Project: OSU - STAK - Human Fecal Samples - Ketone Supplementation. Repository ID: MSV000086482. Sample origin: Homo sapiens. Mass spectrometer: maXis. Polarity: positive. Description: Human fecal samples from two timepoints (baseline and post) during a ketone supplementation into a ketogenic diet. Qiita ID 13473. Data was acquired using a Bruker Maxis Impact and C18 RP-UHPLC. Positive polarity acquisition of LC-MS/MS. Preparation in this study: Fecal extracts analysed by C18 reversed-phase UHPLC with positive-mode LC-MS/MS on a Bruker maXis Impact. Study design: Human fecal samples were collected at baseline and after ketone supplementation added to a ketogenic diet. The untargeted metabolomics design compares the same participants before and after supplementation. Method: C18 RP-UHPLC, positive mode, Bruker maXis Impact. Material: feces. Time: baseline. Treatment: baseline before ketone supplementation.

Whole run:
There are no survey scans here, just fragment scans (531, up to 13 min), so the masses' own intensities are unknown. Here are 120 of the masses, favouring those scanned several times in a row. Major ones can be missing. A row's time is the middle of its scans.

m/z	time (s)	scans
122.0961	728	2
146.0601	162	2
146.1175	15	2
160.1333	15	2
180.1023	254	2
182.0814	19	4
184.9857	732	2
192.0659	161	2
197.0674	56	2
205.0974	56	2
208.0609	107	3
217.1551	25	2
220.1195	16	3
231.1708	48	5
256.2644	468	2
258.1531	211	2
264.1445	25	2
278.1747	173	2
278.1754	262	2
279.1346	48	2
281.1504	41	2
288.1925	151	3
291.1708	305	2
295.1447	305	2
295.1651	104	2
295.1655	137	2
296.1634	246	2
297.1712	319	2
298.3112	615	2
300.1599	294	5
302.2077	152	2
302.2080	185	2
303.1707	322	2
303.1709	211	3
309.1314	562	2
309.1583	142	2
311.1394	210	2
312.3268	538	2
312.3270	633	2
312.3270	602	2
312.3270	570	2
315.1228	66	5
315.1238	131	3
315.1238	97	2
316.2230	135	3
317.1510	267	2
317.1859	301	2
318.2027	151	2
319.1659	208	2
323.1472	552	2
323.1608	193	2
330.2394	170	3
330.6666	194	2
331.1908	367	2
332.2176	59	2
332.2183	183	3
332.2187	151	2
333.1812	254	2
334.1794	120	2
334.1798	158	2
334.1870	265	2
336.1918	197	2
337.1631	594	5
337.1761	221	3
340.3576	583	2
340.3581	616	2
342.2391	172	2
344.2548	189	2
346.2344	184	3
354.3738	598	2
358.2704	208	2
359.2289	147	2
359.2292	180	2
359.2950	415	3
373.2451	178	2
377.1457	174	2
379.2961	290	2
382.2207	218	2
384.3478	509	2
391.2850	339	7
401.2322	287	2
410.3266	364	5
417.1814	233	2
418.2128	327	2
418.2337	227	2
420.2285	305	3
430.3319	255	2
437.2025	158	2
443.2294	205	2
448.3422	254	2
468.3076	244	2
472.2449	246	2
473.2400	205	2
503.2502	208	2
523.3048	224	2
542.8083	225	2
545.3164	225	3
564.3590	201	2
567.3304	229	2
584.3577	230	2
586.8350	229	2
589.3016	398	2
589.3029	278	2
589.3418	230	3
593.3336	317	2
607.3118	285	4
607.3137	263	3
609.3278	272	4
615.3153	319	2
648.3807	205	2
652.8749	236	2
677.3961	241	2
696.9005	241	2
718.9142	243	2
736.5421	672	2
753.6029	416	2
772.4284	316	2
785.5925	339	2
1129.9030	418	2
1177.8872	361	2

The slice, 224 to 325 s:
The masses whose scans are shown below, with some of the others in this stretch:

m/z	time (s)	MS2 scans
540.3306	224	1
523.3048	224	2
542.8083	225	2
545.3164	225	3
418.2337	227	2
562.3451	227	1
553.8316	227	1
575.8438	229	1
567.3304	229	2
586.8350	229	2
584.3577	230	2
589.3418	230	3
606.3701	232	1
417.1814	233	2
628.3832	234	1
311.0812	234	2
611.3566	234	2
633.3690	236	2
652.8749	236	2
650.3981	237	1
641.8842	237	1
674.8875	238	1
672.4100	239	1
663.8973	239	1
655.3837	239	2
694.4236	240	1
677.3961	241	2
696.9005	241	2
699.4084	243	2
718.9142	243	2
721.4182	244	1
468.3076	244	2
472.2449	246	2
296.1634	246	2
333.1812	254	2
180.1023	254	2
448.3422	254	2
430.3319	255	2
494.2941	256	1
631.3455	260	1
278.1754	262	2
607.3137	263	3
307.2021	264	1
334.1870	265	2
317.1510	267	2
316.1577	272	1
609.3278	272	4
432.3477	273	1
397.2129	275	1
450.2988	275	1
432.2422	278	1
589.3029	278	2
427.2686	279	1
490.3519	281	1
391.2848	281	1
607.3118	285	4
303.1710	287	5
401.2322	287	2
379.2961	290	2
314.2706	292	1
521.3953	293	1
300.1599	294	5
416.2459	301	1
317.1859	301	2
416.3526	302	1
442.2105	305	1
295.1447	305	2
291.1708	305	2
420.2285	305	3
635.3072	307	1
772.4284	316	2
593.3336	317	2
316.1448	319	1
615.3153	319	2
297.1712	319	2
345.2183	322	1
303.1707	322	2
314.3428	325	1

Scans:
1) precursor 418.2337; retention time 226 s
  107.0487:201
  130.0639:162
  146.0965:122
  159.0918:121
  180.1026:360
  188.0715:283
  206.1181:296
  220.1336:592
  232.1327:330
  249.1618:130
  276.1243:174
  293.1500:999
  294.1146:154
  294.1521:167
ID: Low-mass fragments fit 159.0918 C10H11N2+, 146.0965 C10H12N+. Formula: undetermined. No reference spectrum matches.

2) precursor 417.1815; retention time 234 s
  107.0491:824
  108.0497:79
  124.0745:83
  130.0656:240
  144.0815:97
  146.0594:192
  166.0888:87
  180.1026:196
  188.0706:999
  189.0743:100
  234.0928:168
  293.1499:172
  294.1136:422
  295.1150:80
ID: Likely formula C25H24N2O4 ([M+H]+, ion C25H25N2O4+).
Peak formulas, by exact mass: m/z 107.0491 C7H7O+; m/z 130.0656 C9H8N+; m/z 144.0815 C10H10N+; m/z 146.0594 C9H8NO+; m/z 188.0706 C11H10NO2+; m/z 294.1136 C18H16NO3+ (C7H9NO lost)

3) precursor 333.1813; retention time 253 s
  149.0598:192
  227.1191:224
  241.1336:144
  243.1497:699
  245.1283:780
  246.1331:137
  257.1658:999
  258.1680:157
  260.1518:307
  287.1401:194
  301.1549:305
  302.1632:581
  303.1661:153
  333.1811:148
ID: Likely formula C18H24N2O4 ([M+H]+, ion C18H25N2O4+).
Peak formulas, by exact mass: m/z 149.0598 C9H9O2+ (C9H16N2O2 lost); m/z 241.1336 C15H17N2O+ (C3H8O3 lost); m/z 243.1497 C15H19N2O+ (C3H6O3 lost); m/z 245.1283 C14H17N2O2+ (C4H8O2 lost); m/z 257.1658 C16H21N2O+ (C2H4O3 lost); m/z 260.1518 C15H20N2O2+•; m/z 287.1401 C16H19N2O3+ (C2H6O lost); m/z 301.1549 C17H21N2O3+ (CH4O lost); m/z 302.1632 C17H22N2O3+•; m/z 333.1811 precursor

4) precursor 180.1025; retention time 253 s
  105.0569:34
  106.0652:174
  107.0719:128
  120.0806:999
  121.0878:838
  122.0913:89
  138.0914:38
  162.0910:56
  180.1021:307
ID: The ion is C10H14NO2+. Class: Pyridines and derivatives.
Peak formulas, by exact mass: m/z 106.0652 C7H8N+ (C3H6O2 lost); m/z 121.0878 C8H11N+•; m/z 162.0910 C10H12NO+ (H2O lost)

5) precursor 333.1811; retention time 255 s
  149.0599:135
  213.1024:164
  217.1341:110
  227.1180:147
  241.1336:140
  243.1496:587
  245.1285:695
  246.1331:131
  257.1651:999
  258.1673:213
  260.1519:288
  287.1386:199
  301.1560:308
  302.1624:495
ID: Likely formula C18H24N2O4 ([M+H]+, ion C18H25N2O4+).
Peak formulas, by exact mass: m/z 149.0599 C9H9O2+ (C9H16N2O2 lost); m/z 213.1024 C13H13N2O+ (C5H12O3 lost); m/z 217.1341 C13H17N2O+ (C5H8O3 lost); m/z 227.1180 C14H15N2O+ (C4H10O3 lost); m/z 241.1336 C15H17N2O+ (C3H8O3 lost); m/z 243.1496 C15H19N2O+ (C3H6O3 lost); m/z 245.1285 C14H17N2O2+ (C4H8O2 lost); m/z 257.1651 C16H21N2O+ (C2H4O3 lost); m/z 260.1519 C15H20N2O2+•; m/z 287.1386 C16H19N2O3+ (C2H6O lost); m/z 301.1560 C17H21N2O3+ (CH4O lost); m/z 302.1624 C17H22N2O3+•

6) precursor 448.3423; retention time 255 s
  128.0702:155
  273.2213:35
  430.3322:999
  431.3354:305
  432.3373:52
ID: The ion is C27H46NO4+. Class: Steroids and steroid derivatives.
Peak formulas, by exact mass: m/z 128.0702 C6H10NO2+; m/z 430.3322 C27H44NO3+ (H2O lost)

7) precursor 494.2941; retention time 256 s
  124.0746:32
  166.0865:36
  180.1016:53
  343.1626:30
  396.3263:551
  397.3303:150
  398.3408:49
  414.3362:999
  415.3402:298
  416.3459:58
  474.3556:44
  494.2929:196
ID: Likely formula C27H43NO5S ([M+H]+, ion C27H44NO5S+).
Peak formulas, by exact mass: m/z 396.3263 C27H42NO+ (H2O4S lost); m/z 398.3408 C27H44NO+ (O4S lost); m/z 414.3362 C27H44NO2+ (SO3 lost); m/z 494.2929 precursor

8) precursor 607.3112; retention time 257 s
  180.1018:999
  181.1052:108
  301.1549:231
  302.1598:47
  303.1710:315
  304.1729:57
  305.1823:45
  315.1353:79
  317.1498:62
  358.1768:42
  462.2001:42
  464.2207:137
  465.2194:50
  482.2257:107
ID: Likely formula C33H42N4O7 ([M+H]+, ion C33H43N4O7+). Class: Tetrapyrroles and derivatives.
Peak formulas, by exact mass: m/z 301.1549 C17H21N2O3+; m/z 303.1710 C17H23N2O3+; m/z 305.1823 C12H25N4O5+; m/z 315.1353 C17H19N2O4+; m/z 317.1498 C17H21N2O4+; m/z 358.1768 C19H24N3O4+; m/z 462.2001 C26H28N3O5+ (C7H15NO2 lost); m/z 464.2207 C31H30NO3+; m/z 465.2194 C30H29N2O3+; m/z 482.2257 C26H32N3O6+ (C7H11NO lost)

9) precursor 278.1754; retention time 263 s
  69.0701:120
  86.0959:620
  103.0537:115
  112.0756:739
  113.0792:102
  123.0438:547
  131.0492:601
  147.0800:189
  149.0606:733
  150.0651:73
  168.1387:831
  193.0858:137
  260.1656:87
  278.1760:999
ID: Likely O=C(CCCCc1ccc(O)c(O)c1)N1CCCCC1 (C16H23NO3, [M+H]+). Class: Piperidines.
Peak formulas, by exact mass: m/z 69.0701 C5H9+; m/z 86.0959 C5H12N+ (C11H12O3 lost); m/z 103.0537 C8H7+ (C8H17NO3 lost); m/z 112.0756 C6H10NO+ (C10H14O2 lost); m/z 123.0438 C7H7O2+ (C9H17NO lost); m/z 131.0492 C9H7O+ (C7H17NO2 lost); m/z 147.0800 C10H11O+ (C6H13NO2 lost); m/z 149.0606 C9H9O2+ (C7H15NO lost); m/z 168.1387 C10H18NO+ (C6H6O2 lost); m/z 193.0858 C11H13O3+ (C5H11N lost); m/z 260.1656 C16H22NO2+ (H2O lost); m/z 278.1760 precursor
Ranked candidates for C16H23NO3 [M+H]+: O=C(CCCCc1ccc(O)c(O)c1)N1CCCCC1 (0.75); something else (0.25)

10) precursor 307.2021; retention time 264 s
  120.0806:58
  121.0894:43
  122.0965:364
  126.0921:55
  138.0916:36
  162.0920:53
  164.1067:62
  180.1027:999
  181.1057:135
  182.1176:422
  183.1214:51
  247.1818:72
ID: Ion formula probably C17H27N2O3+. This ion alone may not settle the call.
Peak formulas, by exact mass: m/z 122.0965 C8H12N+ (C9H15NO3 lost); m/z 126.0921 C7H12NO+ (C10H15NO2 lost); m/z 162.0920 C10H12NO+ (C7H15NO2 lost); m/z 164.1067 C10H14NO+ (C7H13NO2 lost); m/z 182.1176 C10H16NO2+ (C7H11NO lost)

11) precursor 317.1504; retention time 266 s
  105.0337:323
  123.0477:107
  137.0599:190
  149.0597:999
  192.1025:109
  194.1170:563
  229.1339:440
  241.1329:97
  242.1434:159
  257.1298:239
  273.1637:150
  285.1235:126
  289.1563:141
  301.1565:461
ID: Likely formula C17H20N2O4 ([M+H]+, ion C17H21N2O4+).
Peak formulas, by exact mass: m/z 105.0337 C7H5O+; m/z 137.0599 C8H9O2+ (C9H12N2O2 lost); m/z 149.0597 C9H9O2+ (C8H12N2O2 lost); m/z 192.1025 C11H14NO2+ (C6H7NO2 lost); m/z 194.1170 C11H16NO2+ (C6H5NO2 lost); m/z 229.1339 C14H17N2O+ (C3H4O3 lost); m/z 241.1329 C15H17N2O+ (C2H4O3 lost); m/z 285.1235 C16H17N2O3+ (CH4O lost)

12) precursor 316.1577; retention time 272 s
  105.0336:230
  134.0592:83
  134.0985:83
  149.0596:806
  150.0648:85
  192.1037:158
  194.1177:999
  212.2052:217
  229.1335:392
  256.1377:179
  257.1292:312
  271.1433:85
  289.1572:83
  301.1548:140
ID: Ion formula probably C15H26NO4S+. The call may need more than this one scan.
Peak formulas, by exact mass: m/z 105.0336 C7H5O+; m/z 134.0592 C8H8NO+; m/z 149.0596 C9H9O2+; m/z 194.1177 C11H16NO2+ (C4H10O2S lost); m/z 256.1377 C13H22NO2S+ (C2H4O2 lost)

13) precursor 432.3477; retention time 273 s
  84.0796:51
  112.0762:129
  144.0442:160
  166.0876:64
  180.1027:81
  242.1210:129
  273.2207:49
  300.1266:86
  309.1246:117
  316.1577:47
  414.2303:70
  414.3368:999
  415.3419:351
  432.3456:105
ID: The ion is C27H46NO3+.
Peak formulas, by exact mass: m/z 112.0762 C6H10NO+; m/z 144.0442 C9H6NO+; m/z 273.2207 C19H29O+ (C8H17NO2 lost); m/z 414.3368 C27H44NO2+ (H2O lost); m/z 432.3456 precursor

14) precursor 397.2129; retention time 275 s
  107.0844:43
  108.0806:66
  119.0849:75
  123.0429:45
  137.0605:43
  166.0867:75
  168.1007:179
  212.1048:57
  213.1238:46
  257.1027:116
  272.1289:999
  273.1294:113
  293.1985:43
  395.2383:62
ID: Likely formula C23H28N2O4 ([M+H]+, ion C23H29N2O4+).
Peak formulas, by exact mass: m/z 108.0806 C7H10N+; m/z 119.0849 C9H11+; m/z 137.0605 C8H9O2+; m/z 166.0867 C9H12NO2+; m/z 213.1238 C10H17N2O3+ (C13H12O lost); m/z 272.1289 C16H18NO3+ (C7H11NO lost)

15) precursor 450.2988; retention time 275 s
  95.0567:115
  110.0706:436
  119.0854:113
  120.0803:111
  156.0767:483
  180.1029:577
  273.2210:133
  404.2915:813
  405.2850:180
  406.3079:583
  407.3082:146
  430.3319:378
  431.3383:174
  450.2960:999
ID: Mass differences fit CO2 to 406.3079, CH2O2 to 404.2915. Low-mass fragments fit 119.0854 C9H11+, 110.0706 C5H8N3+. Often a marker: 110.0706 (histidine immonium); isomers are possible. Formula: undetermined. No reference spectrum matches.

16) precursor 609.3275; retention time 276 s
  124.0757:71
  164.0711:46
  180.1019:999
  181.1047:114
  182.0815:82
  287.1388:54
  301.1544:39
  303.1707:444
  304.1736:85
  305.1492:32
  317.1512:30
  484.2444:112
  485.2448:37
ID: Likely formula C33H44N4O7 ([M+H]+, ion C33H45N4O7+). Class: Tetrapyrroles and derivatives.
Peak formulas, by exact mass: m/z 124.0757 C7H10NO+; m/z 164.0711 C9H10NO2+; m/z 182.0815 C9H12NO3+; m/z 287.1388 C16H19N2O3+; m/z 303.1707 C17H23N2O3+; m/z 484.2444 C26H34N3O6+ (C7H11NO lost)

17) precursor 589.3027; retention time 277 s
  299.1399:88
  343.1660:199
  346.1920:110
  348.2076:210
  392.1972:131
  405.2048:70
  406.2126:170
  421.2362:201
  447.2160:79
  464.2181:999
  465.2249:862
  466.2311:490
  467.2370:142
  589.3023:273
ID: Likely formula C33H40N4O6 ([M+H]+, ion C33H41N4O6+). Class: Tetrapyrroles and derivatives.
Peak formulas, by exact mass: m/z 299.1399 C17H19N2O3+; m/z 343.1660 C19H23N2O4+; m/z 346.1920 C22H24N3O+; m/z 348.2076 C22H26N3O+; m/z 392.1972 C23H26N3O3+ (C10H15NO3 lost); m/z 405.2048 C26H29O4+ (C7H12N4O2 lost); m/z 406.2126 C24H28N3O3+ (C9H13NO3 lost); m/z 447.2160 C28H31O5+ (C5H10N4O lost); m/z 464.2181 C26H30N3O5+ (C7H11NO lost); m/z 466.2311 C26H32N3O5+ (C7H9NO lost); m/z 589.3023 precursor
Ranked candidates for C33H40N4O6 [M+H]+: CC=C1C(=CC2=NC(=Cc3[nH]c(CC4NC(=O)C(CC)=C4C)c(C)c3CCC(=O)O)C(CCC(=O)O)=C2C)NC(=O)C1C (in silico) (0.13); something else (0.87)

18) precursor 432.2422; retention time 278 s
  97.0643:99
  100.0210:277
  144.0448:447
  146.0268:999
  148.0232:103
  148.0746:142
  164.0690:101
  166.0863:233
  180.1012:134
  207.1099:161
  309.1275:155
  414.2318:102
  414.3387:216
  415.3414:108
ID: Mass differences fit H2O to 414.2318. Formula: undetermined. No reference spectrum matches.

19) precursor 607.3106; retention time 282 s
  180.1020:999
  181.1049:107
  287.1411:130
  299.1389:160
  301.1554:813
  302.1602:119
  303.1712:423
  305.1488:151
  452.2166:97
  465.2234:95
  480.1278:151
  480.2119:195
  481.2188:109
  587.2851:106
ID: Likely formula C33H42N4O7 ([M+H]+, ion C33H43N4O7+). Class: Tetrapyrroles and derivatives. This scan alone may not settle the call.
Peak formulas, by exact mass: m/z 287.1411 C19H17N3+•; m/z 299.1389 C17H19N2O3+; m/z 301.1554 C17H21N2O3+; m/z 303.1712 C17H23N2O3+; m/z 305.1488 C16H21N2O4+; m/z 452.2166 C25H30N3O5+ (C8H13NO2 lost); m/z 480.2119 C26H30N3O6+ (C7H13NO lost); m/z 481.2188 C26H31N3O6+•

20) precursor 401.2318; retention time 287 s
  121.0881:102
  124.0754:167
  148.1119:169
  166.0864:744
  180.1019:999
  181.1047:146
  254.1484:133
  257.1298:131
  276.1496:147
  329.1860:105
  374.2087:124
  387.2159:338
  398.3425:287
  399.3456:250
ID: Low-mass fragments fit 148.1119 C10H14N+. Formula: undetermined. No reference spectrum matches.

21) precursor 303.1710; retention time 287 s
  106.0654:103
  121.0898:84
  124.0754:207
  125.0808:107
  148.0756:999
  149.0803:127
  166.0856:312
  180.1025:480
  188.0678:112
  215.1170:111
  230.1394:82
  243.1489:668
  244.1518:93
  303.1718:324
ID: Likely formula C17H22N2O3 ([M+H]+, ion C17H23N2O3+).
Peak formulas, by exact mass: m/z 106.0654 C7H8N+ (C10H15NO3 lost); m/z 124.0754 C7H10NO+ (C10H13NO2 lost); m/z 148.0756 C9H10NO+ (C8H13NO2 lost); m/z 166.0856 C9H12NO2+ (C8H11NO lost); m/z 215.1170 C13H15N2O+ (C4H8O2 lost); m/z 243.1489 C15H19N2O+ (C2H4O2 lost); m/z 303.1718 precursor
Ranked candidates for C17H22N2O3 [M+H]+: CCC1=C(C)C(=O)NC1=Cc1[nH]c(C)c(CCC(=O)O)c1C (0.16); C=CC1=C(C)C(Cc2[nH]cc(CCC(=O)OC)c2C)NC1=O (0.04); CCC1=C(C)C(=O)NC1=Cc1[nH]c(C)c(CC(=O)OC)c1C (0.03); CC=C1C(=Cc2[nH]cc(CCC(=O)OC)c2C)NC(=O)C1C (0.03); something else (0.74)

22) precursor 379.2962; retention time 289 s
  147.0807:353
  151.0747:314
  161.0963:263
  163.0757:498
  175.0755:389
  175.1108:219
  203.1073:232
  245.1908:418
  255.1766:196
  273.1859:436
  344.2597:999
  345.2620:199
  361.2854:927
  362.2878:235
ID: Ion formula probably C22H39N2O3+.
Peak formulas, by exact mass: m/z 147.0807 C10H11O+; m/z 151.0747 C9H11O2+; m/z 161.0963 C11H13O+; m/z 163.0757 C10H11O2+; m/z 175.0755 C11H11O2+; m/z 175.1108 C12H15O+; m/z 203.1073 C13H15O2+; m/z 245.1908 C17H25O+ (C5H14N2O2 lost); m/z 344.2597 C22H34NO2+ (H2O + NH3 lost); m/z 361.2854 C22H37N2O2+ (H2O lost)

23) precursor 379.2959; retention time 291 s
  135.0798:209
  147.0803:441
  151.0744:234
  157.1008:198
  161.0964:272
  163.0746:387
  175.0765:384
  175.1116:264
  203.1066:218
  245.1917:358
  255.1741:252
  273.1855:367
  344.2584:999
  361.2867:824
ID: Ion formula probably C22H39N2O3+.
Peak formulas, by exact mass: m/z 135.0798 C9H11O+; m/z 147.0803 C10H11O+; m/z 151.0744 C9H11O2+; m/z 157.1008 C12H13+; m/z 161.0964 C11H13O+; m/z 163.0746 C10H11O2+; m/z 175.1116 C12H15O+; m/z 203.1066 C13H15O2+; m/z 344.2584 C22H34NO2+ (H2O + NH3 lost)

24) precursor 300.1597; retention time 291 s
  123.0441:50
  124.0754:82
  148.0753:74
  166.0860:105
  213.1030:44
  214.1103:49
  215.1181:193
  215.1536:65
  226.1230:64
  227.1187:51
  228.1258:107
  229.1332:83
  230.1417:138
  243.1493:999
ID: Probably not a sample metabolite as such: calcium adduct ion, CaC12H26N3O3+.

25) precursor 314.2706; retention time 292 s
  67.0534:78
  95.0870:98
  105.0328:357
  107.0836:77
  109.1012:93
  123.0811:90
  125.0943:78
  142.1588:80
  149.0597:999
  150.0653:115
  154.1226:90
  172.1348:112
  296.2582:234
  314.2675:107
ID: The ion is C18H36NO3+.

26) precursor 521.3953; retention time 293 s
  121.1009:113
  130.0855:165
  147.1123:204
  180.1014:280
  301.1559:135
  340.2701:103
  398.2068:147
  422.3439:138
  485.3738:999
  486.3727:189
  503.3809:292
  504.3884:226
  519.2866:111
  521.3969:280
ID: Likely formula C30H52N2O5 ([M+H]+, ion C30H53N2O5+). Class: Steroids and steroid derivatives.
Peak formulas, by exact mass: m/z 121.1009 C9H13+; m/z 130.0855 C6H12NO2+; m/z 147.1123 C6H15N2O2+; m/z 485.3738 C30H49N2O3+ (2 H2O lost); m/z 521.3969 precursor
Ranked candidates for C30H52N2O5 [M+H]+: Lys-DCA, CC(CCC(=O)NC(CCCCN)C(=O)O)C1CCC2C3CCC4CC(O)CCC4(C)C3CC(O)C12C (0.12); Lys-CDCA, CC(CCC(=O)NC(CCCCN)C(=O)O)C1CCC2C3C(O)CC4CC(O)CCC4(C)C3CCC12C (0.10); CC(CCC(=O)NCCCCC(N)C(=O)O)C1CCC2C3CCC4CC(O)CCC4(C)C3CC(O)C12C (0.05); CC(CCC(=O)NCCCCC(N)C(=O)O)C1CCC2C3C(O)CC4CC(O)CCC4(C)C3CCC12C (in silico) (0.05); CC(CCC(=O)NCCCCC(N)C(=O)O)C1CCC2C3CC(O)C4CC(O)CCC4(C)C3CCC12C (in silico) (0.03); something else (0.65)

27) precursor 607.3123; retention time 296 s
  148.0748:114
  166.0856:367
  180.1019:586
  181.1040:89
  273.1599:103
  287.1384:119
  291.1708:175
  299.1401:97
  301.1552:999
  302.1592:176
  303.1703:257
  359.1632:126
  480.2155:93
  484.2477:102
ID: Likely formula C33H42N4O7 ([M+H]+, ion C33H43N4O7+). Class: Tetrapyrroles and derivatives.
Peak formulas, by exact mass: m/z 148.0748 C9H10NO+; m/z 166.0856 C9H12NO2+; m/z 273.1599 C16H21N2O2+; m/z 287.1384 C16H19N2O3+; m/z 291.1708 C16H23N2O3+; m/z 299.1401 C17H19N2O3+; m/z 301.1552 C17H21N2O3+; m/z 303.1703 C17H23N2O3+; m/z 359.1632 C24H23O3+; m/z 480.2155 C31H30NO4+; m/z 484.2477 C31H34NO4+ (C2H9N3O3 lost)

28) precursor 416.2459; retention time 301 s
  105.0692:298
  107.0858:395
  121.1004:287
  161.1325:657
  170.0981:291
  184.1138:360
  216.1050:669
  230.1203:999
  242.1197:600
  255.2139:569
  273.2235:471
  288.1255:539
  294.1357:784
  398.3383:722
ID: Low-mass fragments fit 161.1325 C12H17+, 121.1004 C9H13+, 107.0858 C8H11+, 105.0692 C8H9+. Formula: undetermined. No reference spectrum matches.

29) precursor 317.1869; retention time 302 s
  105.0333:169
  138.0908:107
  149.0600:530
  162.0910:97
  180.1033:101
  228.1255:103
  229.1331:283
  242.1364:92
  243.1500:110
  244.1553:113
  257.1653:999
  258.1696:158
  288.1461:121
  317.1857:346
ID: Likely formula C18H24N2O3 ([M+H]+, ion C18H25N2O3+).
Peak formulas, by exact mass: m/z 105.0333 C7H5O+; m/z 138.0908 C8H12NO+ (C10H13NO2 lost); m/z 149.0600 C9H9O2+ (C9H16N2O lost); m/z 162.0910 C10H12NO+ (C8H13NO2 lost); m/z 228.1255 C14H16N2O+•; m/z 229.1331 C14H17N2O+ (C4H8O2 lost); m/z 243.1500 C15H19N2O+ (C3H6O2 lost); m/z 257.1653 C16H21N2O+ (C2H4O2 lost); m/z 288.1461 C16H20N2O3+•; m/z 317.1857 precursor
Ranked candidates for C18H24N2O3 [M+H]+: CCC1=C(CC)C(=Cc2[nH]c(C(=O)O)c(CC)c2CC)NC1=O (0.04); CCC1=C(C)C(=O)NC1=Cc1[nH]c(C)c(C)c1CCC(=O)OC (0.03); CCC1=C(CC)C(=Cc2[nH]c(C)c(CCC(=O)O)c2C)NC1=O (in silico) (0.03); something else (0.90)

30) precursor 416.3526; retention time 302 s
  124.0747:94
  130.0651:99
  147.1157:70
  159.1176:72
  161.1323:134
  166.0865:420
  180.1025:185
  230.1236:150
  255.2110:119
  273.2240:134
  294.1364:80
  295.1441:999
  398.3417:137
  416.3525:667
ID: The ion is C27H46NO2+.

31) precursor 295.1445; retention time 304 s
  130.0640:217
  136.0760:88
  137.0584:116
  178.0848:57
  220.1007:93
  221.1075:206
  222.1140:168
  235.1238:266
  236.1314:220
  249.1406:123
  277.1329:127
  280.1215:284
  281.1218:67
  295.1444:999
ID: The ion is C18H19N2O2+. Class: Indoles and derivatives.
Peak formulas, by exact mass: m/z 136.0760 C8H10NO+ (C10H9NO lost); m/z 221.1075 C15H13N2+ (C3H6O2 lost); m/z 222.1140 C15H14N2+•; m/z 235.1238 C16H15N2+ (C2H4O2 lost); m/z 236.1314 C16H16N2+•; m/z 277.1329 C18H17N2O+ (H2O lost); m/z 280.1215 C17H16N2O2+•; m/z 295.1444 precursor

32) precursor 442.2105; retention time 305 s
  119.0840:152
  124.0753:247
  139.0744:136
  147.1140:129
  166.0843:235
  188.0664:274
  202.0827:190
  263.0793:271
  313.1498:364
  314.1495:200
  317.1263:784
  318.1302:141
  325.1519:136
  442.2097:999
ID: Formula: undetermined. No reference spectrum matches.

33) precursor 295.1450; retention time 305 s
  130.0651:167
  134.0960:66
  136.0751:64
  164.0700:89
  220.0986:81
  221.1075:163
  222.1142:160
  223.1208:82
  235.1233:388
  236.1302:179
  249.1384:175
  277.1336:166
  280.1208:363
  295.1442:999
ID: The ion is C18H19N2O2+. Class: Indoles and derivatives.
Peak formulas, by exact mass: m/z 130.0651 C9H8N+ (C9H11NO2 lost); m/z 134.0960 C9H12N+ (C9H7NO2 lost); m/z 136.0751 C8H10NO+ (C10H9NO lost); m/z 164.0700 C9H10NO2+ (C9H9N lost); m/z 220.0986 C15H12N2+•; m/z 221.1075 C15H13N2+ (C3H6O2 lost); m/z 222.1142 C15H14N2+•; m/z 235.1233 C16H15N2+ (C2H4O2 lost); m/z 236.1302 C16H16N2+•; m/z 249.1384 C17H17N2+ (CH2O2 lost); m/z 277.1336 C18H17N2O+ (H2O lost); m/z 280.1208 C17H16N2O2+•; m/z 295.1442 precursor

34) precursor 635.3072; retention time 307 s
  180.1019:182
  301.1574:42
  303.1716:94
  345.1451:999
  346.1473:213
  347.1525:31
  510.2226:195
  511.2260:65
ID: Likely formula C34H42N4O8 ([M+H]+, ion C34H43N4O8+). Class: Tetrapyrroles and derivatives.
Peak formulas, by exact mass: m/z 303.1716 C17H23N2O3+; m/z 345.1451 C18H21N2O5+; m/z 510.2226 C27H32N3O7+ (C7H11NO lost)

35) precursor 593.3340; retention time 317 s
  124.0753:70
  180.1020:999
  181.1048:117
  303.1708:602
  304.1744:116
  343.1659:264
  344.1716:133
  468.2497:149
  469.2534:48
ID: Likely formula C33H44N4O6 ([M+H]+, ion C33H45N4O6+). Class: Tetrapyrroles and derivatives.
Peak formulas, by exact mass: m/z 124.0753 C7H10NO+; m/z 303.1708 C17H23N2O3+; m/z 343.1659 C19H23N2O4+; m/z 344.1716 C19H24N2O4+•; m/z 468.2497 C26H34N3O5+ (C7H11NO lost)
Ranked candidates for C33H44N4O6 [M+H]+: Urobilinogen, CCC1=C(C)C(Cc2[nH]c(Cc3[nH]c(CC4NC(=O)C(C)=C4CC)c(C)c3CCC(=O)O)c(CCC(=O)O)c2C)NC1=O (0.47); CCC1=C(C)C(Cc2[nH]c(Cc3[nH]c(CC4NC(=O)C(CC)=C4C)c(C)c3CCC(=O)O)c(CCC(=O)O)c2C)NC1=O (0.14); something else (0.39)

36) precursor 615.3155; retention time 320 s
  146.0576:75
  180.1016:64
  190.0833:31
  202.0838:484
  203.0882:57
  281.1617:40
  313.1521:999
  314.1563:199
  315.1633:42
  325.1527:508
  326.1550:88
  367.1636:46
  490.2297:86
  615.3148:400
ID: Appears at about the same time as scan 35, and together they fit one molecule, C33H44N4O6, as [M+H]+ there and [M+Na]+ here. Likely Urobilinogen, CCC1=C(C)C(Cc2[nH]c(Cc3[nH]c(CC4NC(=O)C(C)=C4CC)c(C)c3CCC(=O)O)c(CCC(=O)O)c2C)NC1=O (C33H44N4O6, [M+Na]+). Class: Tetrapyrroles and derivatives.
Peak formulas, by exact mass: m/z 146.0576 C7H9NNaO+; m/z 202.0838 C10H13NNaO2+; m/z 315.1633 C11H24N4NaO5+; m/z 490.2297 C26H33N3NaO5+ (C7H11NO lost); m/z 615.3148 precursor
Ranked candidates for C33H44N4O6 [M+Na]+: Urobilinogen, CCC1=C(C)C(Cc2[nH]c(Cc3[nH]c(CC4NC(=O)C(C)=C4CC)c(C)c3CCC(=O)O)c(CCC(=O)O)c2C)NC1=O (0.72); CCC1=C(C)C(Cc2[nH]c(Cc3[nH]c(CC4NC(=O)C(CC)=C4C)c(C)c3CCC(=O)O)c(CCC(=O)O)c2C)NC1=O (0.08); something else (0.20)

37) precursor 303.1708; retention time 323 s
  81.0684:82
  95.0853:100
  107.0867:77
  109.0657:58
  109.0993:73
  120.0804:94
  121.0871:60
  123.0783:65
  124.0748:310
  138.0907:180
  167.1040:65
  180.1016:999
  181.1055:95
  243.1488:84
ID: The ion is C17H23N2O3+.
Peak formulas, by exact mass: m/z 95.0853 C7H11+; m/z 124.0748 C7H10NO+ (C10H13NO2 lost); m/z 138.0907 C8H12NO+ (C9H11NO2 lost); m/z 243.1488 C15H19N2O+ (C2H4O2 lost)

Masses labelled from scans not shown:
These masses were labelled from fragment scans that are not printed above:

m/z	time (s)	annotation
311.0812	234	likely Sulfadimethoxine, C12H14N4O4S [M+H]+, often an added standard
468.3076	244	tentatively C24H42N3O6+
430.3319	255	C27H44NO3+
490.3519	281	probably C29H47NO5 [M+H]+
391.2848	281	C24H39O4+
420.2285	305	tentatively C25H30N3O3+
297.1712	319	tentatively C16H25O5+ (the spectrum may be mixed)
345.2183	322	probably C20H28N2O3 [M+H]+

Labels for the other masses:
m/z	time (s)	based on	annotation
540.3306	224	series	likely an ethoxylated polymer, in a series 44.026 Da apart in neutral mass
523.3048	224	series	likely an ethoxylated polymer, in a series 44.026 Da apart in neutral mass
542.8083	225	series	likely an ethoxylated polymer, in a series 44.026 Da apart in neutral mass
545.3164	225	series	likely an ethoxylated polymer, in a series 44.026 Da apart in neutral mass
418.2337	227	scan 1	not assigned
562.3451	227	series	likely an ethoxylated polymer, in a series 44.026 Da apart in neutral mass
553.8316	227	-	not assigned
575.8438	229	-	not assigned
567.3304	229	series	likely an ethoxylated polymer, in a series 44.026 Da apart in neutral mass
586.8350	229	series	likely an ethoxylated polymer, in a series 44.026 Da apart in neutral mass
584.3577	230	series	likely an ethoxylated polymer, in a series 44.026 Da apart in neutral mass
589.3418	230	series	likely an ethoxylated polymer, in a series 44.026 Da apart in neutral mass
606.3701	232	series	likely an ethoxylated polymer, in a series 44.026 Da apart in neutral mass
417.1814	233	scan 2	probably C25H24N2O4 [M+H]+
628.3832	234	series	likely an ethoxylated polymer, in a series 44.026 Da apart in neutral mass
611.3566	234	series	likely an ethoxylated polymer, in a series 44.026 Da apart in neutral mass
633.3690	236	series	likely an ethoxylated polymer, in a series 44.026 Da apart in neutral mass
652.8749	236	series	likely an ethoxylated polymer, in a series 44.026 Da apart in neutral mass
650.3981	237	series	likely an ethoxylated polymer, in a series 44.026 Da apart in neutral mass
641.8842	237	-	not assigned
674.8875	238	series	likely an ethoxylated polymer, in a series 44.026 Da apart in neutral mass
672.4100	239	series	likely an ethoxylated polymer, in a series 44.026 Da apart in neutral mass
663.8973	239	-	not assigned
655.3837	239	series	likely an ethoxylated polymer, in a series 44.026 Da apart in neutral mass
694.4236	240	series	likely an ethoxylated polymer, in a series 44.026 Da apart in neutral mass
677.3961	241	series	likely an ethoxylated polymer, in a series 44.026 Da apart in neutral mass
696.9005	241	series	likely an ethoxylated polymer, in a series 44.026 Da apart in neutral mass
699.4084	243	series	likely an ethoxylated polymer, in a series 44.026 Da apart in neutral mass
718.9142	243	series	likely an ethoxylated polymer, in a series 44.026 Da apart in neutral mass
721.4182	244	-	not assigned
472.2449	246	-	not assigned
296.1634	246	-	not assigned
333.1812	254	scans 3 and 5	probably C18H24N2O4 [M+H]+
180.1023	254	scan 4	C10H14NO2+
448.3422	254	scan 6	C27H46NO4+
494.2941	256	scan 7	probably C27H43NO5S [M+H]+
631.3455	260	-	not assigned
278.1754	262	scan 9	likely O=C(CCCCc1ccc(O)c(O)c1)N1CCCCC1, C16H23NO3 [M+H]+
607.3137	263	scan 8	probably C33H42N4O7 [M+H]+
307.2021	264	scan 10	tentatively C17H27N2O3+
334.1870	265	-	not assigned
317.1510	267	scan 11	probably C17H20N2O4 [M+H]+
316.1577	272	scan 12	tentatively C15H26NO4S+
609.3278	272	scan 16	probably C33H44N4O7 [M+H]+
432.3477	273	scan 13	C27H46NO3+
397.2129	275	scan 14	probably C23H28N2O4 [M+H]+
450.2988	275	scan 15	not assigned
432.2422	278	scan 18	not assigned
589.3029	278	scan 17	probably C33H40N4O6 [M+H]+
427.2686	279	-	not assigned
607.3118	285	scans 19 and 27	probably C33H42N4O7 [M+H]+
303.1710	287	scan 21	probably C17H22N2O3 [M+H]+
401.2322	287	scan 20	not assigned
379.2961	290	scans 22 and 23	tentatively C22H39N2O3+
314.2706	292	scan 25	probably C18H36NO3+
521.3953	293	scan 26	probably C30H52N2O5 [M+H]+
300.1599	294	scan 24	probably a calcium adduct ion
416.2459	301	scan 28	not assigned
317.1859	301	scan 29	probably C18H24N2O3 [M+H]+
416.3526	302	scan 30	probably C27H46NO2+
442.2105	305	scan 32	not assigned
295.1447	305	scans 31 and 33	C18H19N2O2+
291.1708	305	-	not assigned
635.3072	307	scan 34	probably C34H42N4O8 [M+H]+
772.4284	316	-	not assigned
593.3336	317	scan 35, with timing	probably [M+H]+ of the molecule that gives 615.3153 (likely Urobilinogen)
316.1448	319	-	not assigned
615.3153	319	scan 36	likely Urobilinogen, C33H44N4O6 [M+Na]+
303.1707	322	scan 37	C17H23N2O3+
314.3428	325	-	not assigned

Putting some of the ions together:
- At 319 s, 2 masses probably come from one molecule, likely Urobilinogen (C33H44N4O6): 615.3153 [M+Na]+ and 593.3336 [M+H]+.